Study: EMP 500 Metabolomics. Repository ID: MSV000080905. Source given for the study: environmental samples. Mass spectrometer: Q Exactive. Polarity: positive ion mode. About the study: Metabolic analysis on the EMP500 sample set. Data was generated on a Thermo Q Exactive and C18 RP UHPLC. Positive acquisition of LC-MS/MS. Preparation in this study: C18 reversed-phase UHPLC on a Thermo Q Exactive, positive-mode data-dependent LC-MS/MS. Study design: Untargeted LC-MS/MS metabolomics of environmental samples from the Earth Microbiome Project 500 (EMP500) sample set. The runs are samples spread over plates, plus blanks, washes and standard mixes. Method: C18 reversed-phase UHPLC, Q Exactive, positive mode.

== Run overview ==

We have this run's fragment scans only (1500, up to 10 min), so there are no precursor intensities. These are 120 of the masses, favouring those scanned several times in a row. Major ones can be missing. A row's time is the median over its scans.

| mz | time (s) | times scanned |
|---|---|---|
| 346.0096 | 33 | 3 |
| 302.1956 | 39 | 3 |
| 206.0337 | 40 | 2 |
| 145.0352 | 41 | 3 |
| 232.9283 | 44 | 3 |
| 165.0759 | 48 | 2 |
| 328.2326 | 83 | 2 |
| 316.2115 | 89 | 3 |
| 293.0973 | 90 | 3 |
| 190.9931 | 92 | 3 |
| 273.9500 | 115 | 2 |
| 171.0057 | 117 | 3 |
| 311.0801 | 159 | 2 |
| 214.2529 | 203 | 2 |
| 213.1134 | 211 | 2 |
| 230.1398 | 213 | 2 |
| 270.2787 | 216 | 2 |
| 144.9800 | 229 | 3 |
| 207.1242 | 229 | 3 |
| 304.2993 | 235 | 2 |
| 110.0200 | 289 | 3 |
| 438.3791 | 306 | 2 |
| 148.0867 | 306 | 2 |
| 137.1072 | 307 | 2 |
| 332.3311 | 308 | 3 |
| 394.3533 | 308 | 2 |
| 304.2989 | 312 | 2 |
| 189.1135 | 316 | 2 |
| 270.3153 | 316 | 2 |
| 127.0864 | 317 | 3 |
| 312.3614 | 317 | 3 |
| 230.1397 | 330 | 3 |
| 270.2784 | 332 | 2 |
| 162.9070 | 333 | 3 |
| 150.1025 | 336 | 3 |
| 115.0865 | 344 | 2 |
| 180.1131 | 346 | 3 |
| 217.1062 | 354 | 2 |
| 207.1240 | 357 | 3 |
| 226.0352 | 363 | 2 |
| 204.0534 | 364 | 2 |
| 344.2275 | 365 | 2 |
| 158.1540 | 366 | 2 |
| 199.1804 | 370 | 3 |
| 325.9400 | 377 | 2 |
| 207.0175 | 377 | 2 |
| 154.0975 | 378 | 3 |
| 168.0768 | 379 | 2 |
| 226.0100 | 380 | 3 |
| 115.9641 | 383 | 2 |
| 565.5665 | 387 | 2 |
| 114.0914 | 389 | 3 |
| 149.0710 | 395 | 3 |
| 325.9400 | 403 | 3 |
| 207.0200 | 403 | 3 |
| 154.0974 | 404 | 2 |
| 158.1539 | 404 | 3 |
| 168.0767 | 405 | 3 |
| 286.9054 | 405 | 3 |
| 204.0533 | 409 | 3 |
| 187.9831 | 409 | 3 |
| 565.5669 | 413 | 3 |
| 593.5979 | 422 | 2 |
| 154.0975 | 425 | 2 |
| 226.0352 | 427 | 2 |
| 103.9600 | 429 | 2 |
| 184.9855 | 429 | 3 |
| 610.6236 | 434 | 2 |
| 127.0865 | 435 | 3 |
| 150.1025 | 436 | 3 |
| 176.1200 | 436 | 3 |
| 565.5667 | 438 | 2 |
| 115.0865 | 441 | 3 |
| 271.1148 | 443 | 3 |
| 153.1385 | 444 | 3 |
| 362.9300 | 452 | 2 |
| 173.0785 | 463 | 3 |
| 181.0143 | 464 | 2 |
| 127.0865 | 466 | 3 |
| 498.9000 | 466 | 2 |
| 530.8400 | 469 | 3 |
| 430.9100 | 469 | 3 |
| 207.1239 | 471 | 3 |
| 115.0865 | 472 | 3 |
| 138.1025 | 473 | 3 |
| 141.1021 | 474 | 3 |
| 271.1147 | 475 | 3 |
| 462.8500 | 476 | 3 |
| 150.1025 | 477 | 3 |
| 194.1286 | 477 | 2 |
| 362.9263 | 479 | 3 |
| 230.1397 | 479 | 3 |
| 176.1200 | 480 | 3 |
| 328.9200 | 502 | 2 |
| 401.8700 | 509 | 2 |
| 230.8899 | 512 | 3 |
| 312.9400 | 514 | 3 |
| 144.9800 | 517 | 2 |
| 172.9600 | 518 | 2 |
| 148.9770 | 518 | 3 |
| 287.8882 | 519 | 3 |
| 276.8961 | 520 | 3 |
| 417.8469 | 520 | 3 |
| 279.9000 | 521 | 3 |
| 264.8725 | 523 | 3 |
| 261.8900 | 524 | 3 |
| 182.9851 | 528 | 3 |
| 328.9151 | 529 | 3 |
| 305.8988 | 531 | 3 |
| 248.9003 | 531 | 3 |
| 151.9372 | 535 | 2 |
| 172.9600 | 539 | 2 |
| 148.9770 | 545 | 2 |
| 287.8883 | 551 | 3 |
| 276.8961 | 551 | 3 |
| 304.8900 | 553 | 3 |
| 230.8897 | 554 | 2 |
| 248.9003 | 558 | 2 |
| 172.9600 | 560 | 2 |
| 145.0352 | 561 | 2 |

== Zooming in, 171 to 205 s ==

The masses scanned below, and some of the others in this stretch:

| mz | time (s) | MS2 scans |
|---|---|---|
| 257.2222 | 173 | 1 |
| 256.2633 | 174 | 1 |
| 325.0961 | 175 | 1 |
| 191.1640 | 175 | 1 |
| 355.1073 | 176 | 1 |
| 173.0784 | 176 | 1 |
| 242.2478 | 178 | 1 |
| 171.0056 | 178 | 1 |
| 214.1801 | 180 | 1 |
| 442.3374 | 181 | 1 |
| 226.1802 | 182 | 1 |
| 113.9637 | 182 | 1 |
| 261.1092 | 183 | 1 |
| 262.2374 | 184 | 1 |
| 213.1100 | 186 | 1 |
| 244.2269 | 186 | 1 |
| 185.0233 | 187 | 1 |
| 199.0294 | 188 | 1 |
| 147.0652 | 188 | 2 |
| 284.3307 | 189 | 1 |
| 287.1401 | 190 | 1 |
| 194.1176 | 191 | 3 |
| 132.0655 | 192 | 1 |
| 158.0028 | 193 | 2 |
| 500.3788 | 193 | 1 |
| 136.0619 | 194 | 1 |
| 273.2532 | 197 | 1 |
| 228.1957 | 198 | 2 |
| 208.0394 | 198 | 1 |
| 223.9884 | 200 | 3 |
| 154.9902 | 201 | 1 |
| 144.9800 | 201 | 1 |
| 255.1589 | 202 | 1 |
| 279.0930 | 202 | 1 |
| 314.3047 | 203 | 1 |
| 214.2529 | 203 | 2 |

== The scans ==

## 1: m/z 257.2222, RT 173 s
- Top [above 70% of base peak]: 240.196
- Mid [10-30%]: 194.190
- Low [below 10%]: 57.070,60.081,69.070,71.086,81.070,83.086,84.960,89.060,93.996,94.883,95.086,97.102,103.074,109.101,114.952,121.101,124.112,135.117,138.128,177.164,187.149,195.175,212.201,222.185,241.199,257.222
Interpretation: Likely formula C14H28N2O2 ([M+H]+, ion C14H29N2O2+). Confidence 0.78. Class: Fatty Acyls.
Peak assignments: 194.190 C13H24N+ (loss of CH5NO2); 240.196 C14H26NO2+ (loss of NH3); 257.222 C14H29N2O2+ precursor
Chance of each structure: 0.44 tetradecanediamide, NC(=O)CCCCCCCCCCCCC(N)=O as [M+H]+; 0.07 13-cyanotridecanoic acid, N#CCCCCCCCCCCCCC(=O)O as [M+NH4]+; 0.49 none of these

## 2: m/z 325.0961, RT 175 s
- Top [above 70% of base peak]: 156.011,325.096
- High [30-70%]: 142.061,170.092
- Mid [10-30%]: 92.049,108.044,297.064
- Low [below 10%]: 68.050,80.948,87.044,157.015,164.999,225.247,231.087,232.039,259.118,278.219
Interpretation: Likely formula C13H16N4O4S ([M+H]+, ion C13H17N4O4S+). Confidence 1.00. Class: Benzene and substituted derivatives.
Peak assignments: 92.049 C6H6N+; 108.044 C6H6NO+; 142.061 C5H8N3O2+; 156.011 C6H6NO2S+; 170.092 C7H12N3O2+; 297.064 C11H13N4O4S+ (loss of C2H4); 325.096 C13H17N4O4S+ precursor
Chance of each structure for C13H16N4O4S [M+H]+: 0.09 CCOc1nc(NS(=O)(=O)c2ccc(N)cc2)cc(OC)n1 (in silico); 0.05 CCOc1cc(NS(=O)(=O)c2ccc(N)cc2)nc(OC)n1 (in silico); 0.03 CCOc1cc(OC)nc(NS(=O)(=O)c2ccc(N)cc2)n1 (in silico); 0.83 none of these

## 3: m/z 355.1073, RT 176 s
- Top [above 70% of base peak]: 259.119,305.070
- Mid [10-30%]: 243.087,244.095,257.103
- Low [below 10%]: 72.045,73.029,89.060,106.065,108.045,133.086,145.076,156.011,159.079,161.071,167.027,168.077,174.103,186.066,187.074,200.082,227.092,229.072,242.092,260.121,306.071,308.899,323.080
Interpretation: Likely formula C14H18N4O5S ([M+H]+, ion C14H19N4O5S+). Confidence 0.97.
Peak assignments: 156.011 C6H6NO2S+; 167.027 C7H7N2OS+; 168.077 C7H10N3O2+; 174.103 C10H12N3+; 186.066 C10H8N3O+; 200.082 C11H10N3O+; 229.072 C11H9N4O2+; 243.087 C12H11N4O2+; 244.095 C12H12N4O2+•; 257.103 C13H13N4O2+; 259.119 C13H15N4O2+ (loss of CH4O3S); 305.070 C13H13N4O3S+; 323.080 C13H15N4O4S+ (loss of CH4O)

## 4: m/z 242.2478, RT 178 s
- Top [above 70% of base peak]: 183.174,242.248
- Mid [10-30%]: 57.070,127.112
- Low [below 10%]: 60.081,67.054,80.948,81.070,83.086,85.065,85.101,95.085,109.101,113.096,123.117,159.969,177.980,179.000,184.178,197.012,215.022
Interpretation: Likely formula C15H32NO ([M]+, ion C15H32NO+). Confidence 0.89.
Peak assignments: 57.070 C4H9+; 60.081 C3H10N+; 67.054 C5H7+; 109.101 C8H13+; 127.112 C8H15O+; 183.174 C12H23O+ (loss of C3H9N); 242.248 C15H32NO+ precursor
Chance of each structure for C15H32NO [M]+: 0.20 CCCCCCCC(=O)CCCC[N+](C)(C)C (in silico); 0.80 none of these

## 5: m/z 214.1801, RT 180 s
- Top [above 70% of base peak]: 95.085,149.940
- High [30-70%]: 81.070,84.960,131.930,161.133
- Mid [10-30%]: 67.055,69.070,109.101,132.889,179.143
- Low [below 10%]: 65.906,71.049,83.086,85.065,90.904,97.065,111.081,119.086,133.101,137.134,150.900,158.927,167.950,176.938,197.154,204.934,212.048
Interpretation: Likely formula C12H20O2 ([M+NH4]+, ion C12H24NO2+). Confidence 0.91.
Peak assignments: 67.055 C5H7+; 69.070 C5H9+; 71.049 C4H7O+; 81.070 C6H9+; 83.086 C6H11+; 85.065 C5H9O+; 95.085 C7H11+; 97.065 C6H9O+; 109.101 C8H13+; 111.081 C7H11O+; 119.086 C9H11+; 133.101 C10H13+; 161.133 C12H17+ (loss of 2 H2O + NH3); 179.143 C12H19O+ (loss of H2O + NH3); 197.154 C12H21O2+ (loss of NH3)

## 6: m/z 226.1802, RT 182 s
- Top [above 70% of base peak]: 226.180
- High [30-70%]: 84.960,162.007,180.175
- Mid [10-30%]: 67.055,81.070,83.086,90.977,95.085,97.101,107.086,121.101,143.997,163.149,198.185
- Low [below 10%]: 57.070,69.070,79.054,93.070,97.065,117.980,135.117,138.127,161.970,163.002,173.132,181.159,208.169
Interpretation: The ion is C13H24NO2+. Confidence 1.00.
Peak assignments: 57.070 C4H9+; 67.055 C5H7+; 69.070 C5H9+; 79.054 C6H7+; 81.070 C6H9+; 83.086 C6H11+; 93.070 C7H9+; 95.085 C7H11+; 97.065 C6H9O+; 97.101 C7H13+; 107.086 C8H11+; 121.101 C9H13+; 135.117 C10H15+ (loss of C3H9NO2); 138.127 C9H16N+ (loss of C4H8O2); 163.149 C12H19+ (loss of CH5NO2); 173.132 C13H17+ (loss of 2 H2O + NH3); 180.175 C12H22N+ (loss of CH2O2); 181.159 C12H21O+ (loss of CH3NO); 198.185 C12H24NO+ (loss of CO); 208.169 C13H22NO+ (loss of H2O); 226.180 C13H24NO2+ precursor

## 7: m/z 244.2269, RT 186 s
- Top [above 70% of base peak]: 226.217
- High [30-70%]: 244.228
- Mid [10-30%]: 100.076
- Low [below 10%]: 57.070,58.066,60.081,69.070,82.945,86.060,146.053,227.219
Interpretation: Likely formula C14H29NO2 ([M+H]+, ion C14H30NO2+). Confidence 0.95.
Peak assignments: 57.070 C4H9+; 86.060 C4H8NO+; 100.076 C5H10NO+; 226.217 C14H28NO+ (loss of H2O); 244.228 C14H30NO2+ precursor

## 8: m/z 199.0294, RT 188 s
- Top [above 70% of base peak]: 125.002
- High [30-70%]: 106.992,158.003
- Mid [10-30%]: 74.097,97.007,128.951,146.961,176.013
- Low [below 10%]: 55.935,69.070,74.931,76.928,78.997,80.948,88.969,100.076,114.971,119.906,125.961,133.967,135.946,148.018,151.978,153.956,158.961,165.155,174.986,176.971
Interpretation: Not annotated.

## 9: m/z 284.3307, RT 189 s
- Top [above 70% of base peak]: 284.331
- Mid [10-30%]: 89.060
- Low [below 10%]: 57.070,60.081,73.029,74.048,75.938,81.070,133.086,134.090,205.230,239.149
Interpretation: Ion formula probably C19H42N+. This spectrum alone may not be enough to confirm it.

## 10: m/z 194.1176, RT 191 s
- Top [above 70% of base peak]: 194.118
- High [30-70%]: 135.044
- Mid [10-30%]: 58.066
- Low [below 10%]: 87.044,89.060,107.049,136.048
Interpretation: Likely formula C11H16NO2 ([M]+, ion C11H16NO2+). Confidence 0.88.
Peak assignments: 58.066 C3H8N+; 107.049 C7H7O+ (loss of C4H9NO); 135.044 C8H7O2+ (loss of C3H9N); 194.118 C11H16NO2+ precursor
Chance of each structure for C11H16NO2 [M]+: 0.57 (4-carboxyphenyl)methyl-trimethylazanium, C[N+](C)(C)Cc1ccc(C(=O)O)cc1; 0.06 (3-carboxyphenyl)methyl-trimethylazanium, C[N+](C)(C)Cc1cccc(C(=O)O)c1; 0.37 none of these

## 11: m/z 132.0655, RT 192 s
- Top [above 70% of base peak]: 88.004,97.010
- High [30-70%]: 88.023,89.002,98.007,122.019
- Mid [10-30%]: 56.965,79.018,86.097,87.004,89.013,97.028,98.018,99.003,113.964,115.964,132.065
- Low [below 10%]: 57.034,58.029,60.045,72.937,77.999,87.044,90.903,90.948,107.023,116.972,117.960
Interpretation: Ion formula probably C5H10NO3+. This spectrum alone may not be enough to confirm it. Some main peaks are unassigned, so the spectrum may be mixed.

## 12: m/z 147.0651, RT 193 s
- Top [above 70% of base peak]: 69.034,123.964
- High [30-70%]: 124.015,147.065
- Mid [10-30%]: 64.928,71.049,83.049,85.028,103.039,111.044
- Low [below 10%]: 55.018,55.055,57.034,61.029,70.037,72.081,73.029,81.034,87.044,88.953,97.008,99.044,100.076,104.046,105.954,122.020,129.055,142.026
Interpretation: The ion is C6H11O4+. Confidence 1.00.
Peak assignments: 55.055 C4H7+ (loss of C2H4O4); 57.034 C3H5O+ (loss of C3H6O3); 61.029 C2H5O2+ (loss of C4H6O2); 69.034 C4H5O+ (loss of C2H6O3); 71.049 C4H7O+ (loss of C2H4O3); 73.029 C3H5O2+ (loss of C3H6O2); 81.034 C5H5O+; 83.049 C5H7O+ (loss of CH2O2 + H2O); 85.028 C4H5O2+ (loss of C2H6O2); 87.044 C4H7O2+ (loss of C2H4O2); 99.044 C5H7O2+ (loss of CH4O2); 103.039 C4H7O3+ (loss of C2H4O); 111.044 C6H7O2+ (loss of 2 H2O); 129.055 C6H9O3+ (loss of H2O); 147.065 C6H11O4+ precursor
Chance of each structure: 0.21 Isosorbide, OC1COC2C(O)COC12 as [M+H]+; 0.08 1,5-anhydro-glucitol, OCC1OCC(O)C(O)C1O as [M+H-H2O]+; 0.07 Arabino-2-deoxyhexose, OCC1OC(O)CC(O)C1O as [M+H-H2O]+; 0.05 2-[(1R)-1,2-dihydroxyethyl]oxolane-3,4-diol, OCC(O)C1OCC(O)C1O as [M+H-H2O]+; 0.03 5-[(1R)-1,2-dihydroxyethyl]oxolane-2,4-diol, OCC(O)C1OC(O)CC1O as [M+H-H2O]+; 0.56 none of these

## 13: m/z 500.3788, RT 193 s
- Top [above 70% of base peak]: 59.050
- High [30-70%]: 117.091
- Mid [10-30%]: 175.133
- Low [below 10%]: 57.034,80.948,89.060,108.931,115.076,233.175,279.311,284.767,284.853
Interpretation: [M+NH4]+ of C24H50O9, probably PPG (8), CC(O)COC(C)COC(C)COC(C)COC(C)COC(C)COC(C)COC(C)CO. Confidence 0.72. Class: Organooxygen compounds.
Peak assignments: 59.050 C3H7O+; 117.091 C6H13O2+; 175.133 C9H19O3+
Chance of each structure for C24H50O9 [M+NH4]+: 0.72 PPG (8), CC(O)COC(C)COC(C)COC(C)COC(C)COC(C)COC(C)COC(C)CO; 0.06 CC(O)COC(C)COC(C)COC(C)COCC(C)OCC(C)OCC(C)OCC(C)O; 0.22 none of these

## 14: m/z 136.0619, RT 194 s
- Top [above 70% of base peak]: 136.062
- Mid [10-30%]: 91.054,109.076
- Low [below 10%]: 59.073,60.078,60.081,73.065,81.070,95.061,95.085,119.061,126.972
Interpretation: Ion formula probably C5H6N5+.

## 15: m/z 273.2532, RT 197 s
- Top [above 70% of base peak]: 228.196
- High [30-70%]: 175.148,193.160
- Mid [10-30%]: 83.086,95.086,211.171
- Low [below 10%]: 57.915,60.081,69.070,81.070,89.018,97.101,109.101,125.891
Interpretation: Precursor loses C2H7N to 228.196. By mass alone: 97.101 C7H13+, 83.086 C6H11+, 69.070 C5H9+, 60.081 C3H10N+. Ranked ion formulas (unconfirmed): C15H33N2O2+, score 0.20.

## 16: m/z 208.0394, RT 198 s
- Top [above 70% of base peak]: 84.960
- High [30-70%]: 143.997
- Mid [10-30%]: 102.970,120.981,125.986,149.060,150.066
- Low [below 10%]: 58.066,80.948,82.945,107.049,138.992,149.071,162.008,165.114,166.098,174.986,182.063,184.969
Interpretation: Probably not a sample metabolite as such: calcium adduct ion, CaC7H10N3O2+. Confidence 0.80.

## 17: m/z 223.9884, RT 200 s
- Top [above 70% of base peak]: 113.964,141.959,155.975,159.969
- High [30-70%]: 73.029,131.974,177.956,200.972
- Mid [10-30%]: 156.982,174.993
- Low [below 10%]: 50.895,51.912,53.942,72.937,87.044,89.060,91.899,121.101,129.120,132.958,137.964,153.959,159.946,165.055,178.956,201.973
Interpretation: Likely inorganic or metal-containing ion. Confidence 0.80.

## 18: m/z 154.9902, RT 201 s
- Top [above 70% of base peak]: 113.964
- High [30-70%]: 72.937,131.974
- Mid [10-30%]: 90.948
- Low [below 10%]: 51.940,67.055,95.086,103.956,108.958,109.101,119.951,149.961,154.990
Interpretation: Likely inorganic or metal-containing ion. Confidence 0.80.

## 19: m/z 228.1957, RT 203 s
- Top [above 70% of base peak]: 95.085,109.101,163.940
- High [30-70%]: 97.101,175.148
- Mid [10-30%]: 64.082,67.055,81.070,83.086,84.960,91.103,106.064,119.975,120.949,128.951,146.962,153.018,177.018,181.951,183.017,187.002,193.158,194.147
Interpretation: The ion is C13H26NO2+.

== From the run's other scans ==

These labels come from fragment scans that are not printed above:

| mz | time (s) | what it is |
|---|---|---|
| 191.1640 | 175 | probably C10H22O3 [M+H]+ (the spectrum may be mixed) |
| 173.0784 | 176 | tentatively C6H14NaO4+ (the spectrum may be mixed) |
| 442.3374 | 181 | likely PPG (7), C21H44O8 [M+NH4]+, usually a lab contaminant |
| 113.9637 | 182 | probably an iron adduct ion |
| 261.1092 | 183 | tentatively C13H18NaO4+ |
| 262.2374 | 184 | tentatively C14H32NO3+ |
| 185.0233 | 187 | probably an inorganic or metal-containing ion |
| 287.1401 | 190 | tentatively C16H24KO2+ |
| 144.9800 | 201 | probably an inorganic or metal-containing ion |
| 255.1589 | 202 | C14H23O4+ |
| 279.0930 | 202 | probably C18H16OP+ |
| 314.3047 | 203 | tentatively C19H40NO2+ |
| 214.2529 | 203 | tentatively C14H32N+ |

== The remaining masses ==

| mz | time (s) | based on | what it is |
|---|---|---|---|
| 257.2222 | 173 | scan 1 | probably C14H28N2O2 [M+H]+ |
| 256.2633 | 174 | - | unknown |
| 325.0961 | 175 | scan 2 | probably C13H16N4O4S [M+H]+ |
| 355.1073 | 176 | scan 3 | probably C14H18N4O5S [M+H]+ |
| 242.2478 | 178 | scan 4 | probably C15H32NO [M]+ |
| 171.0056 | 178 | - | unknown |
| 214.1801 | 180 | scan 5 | probably C12H20O2 [M+NH4]+ |
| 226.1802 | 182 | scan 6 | C13H24NO2+ |
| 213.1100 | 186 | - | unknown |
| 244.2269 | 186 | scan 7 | probably C14H29NO2 [M+H]+ |
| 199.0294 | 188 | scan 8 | unknown |
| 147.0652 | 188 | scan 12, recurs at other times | C6H11O4+ (perhaps background, or a peak's tail) |
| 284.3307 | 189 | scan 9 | tentatively C19H42N+ |
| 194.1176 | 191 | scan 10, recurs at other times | probably C11H16NO2 [M]+ (perhaps background, or a peak's tail) |
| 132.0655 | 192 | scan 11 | tentatively C5H10NO3+ (the spectrum may be mixed) |
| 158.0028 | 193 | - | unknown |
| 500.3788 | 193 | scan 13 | likely PPG (8), C24H50O9 [M+NH4]+, usually a lab contaminant |
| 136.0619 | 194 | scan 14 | tentatively C5H6N5+ |
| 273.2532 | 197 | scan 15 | unknown |
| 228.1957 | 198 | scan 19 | probably C13H26NO2+ |
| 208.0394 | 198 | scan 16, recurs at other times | probably a calcium adduct ion (perhaps background, or a peak's tail) |
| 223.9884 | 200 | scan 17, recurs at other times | probably an inorganic or metal-containing ion (perhaps background, or a peak's tail) |
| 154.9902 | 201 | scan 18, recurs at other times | probably an inorganic or metal-containing ion (perhaps background, or a peak's tail) |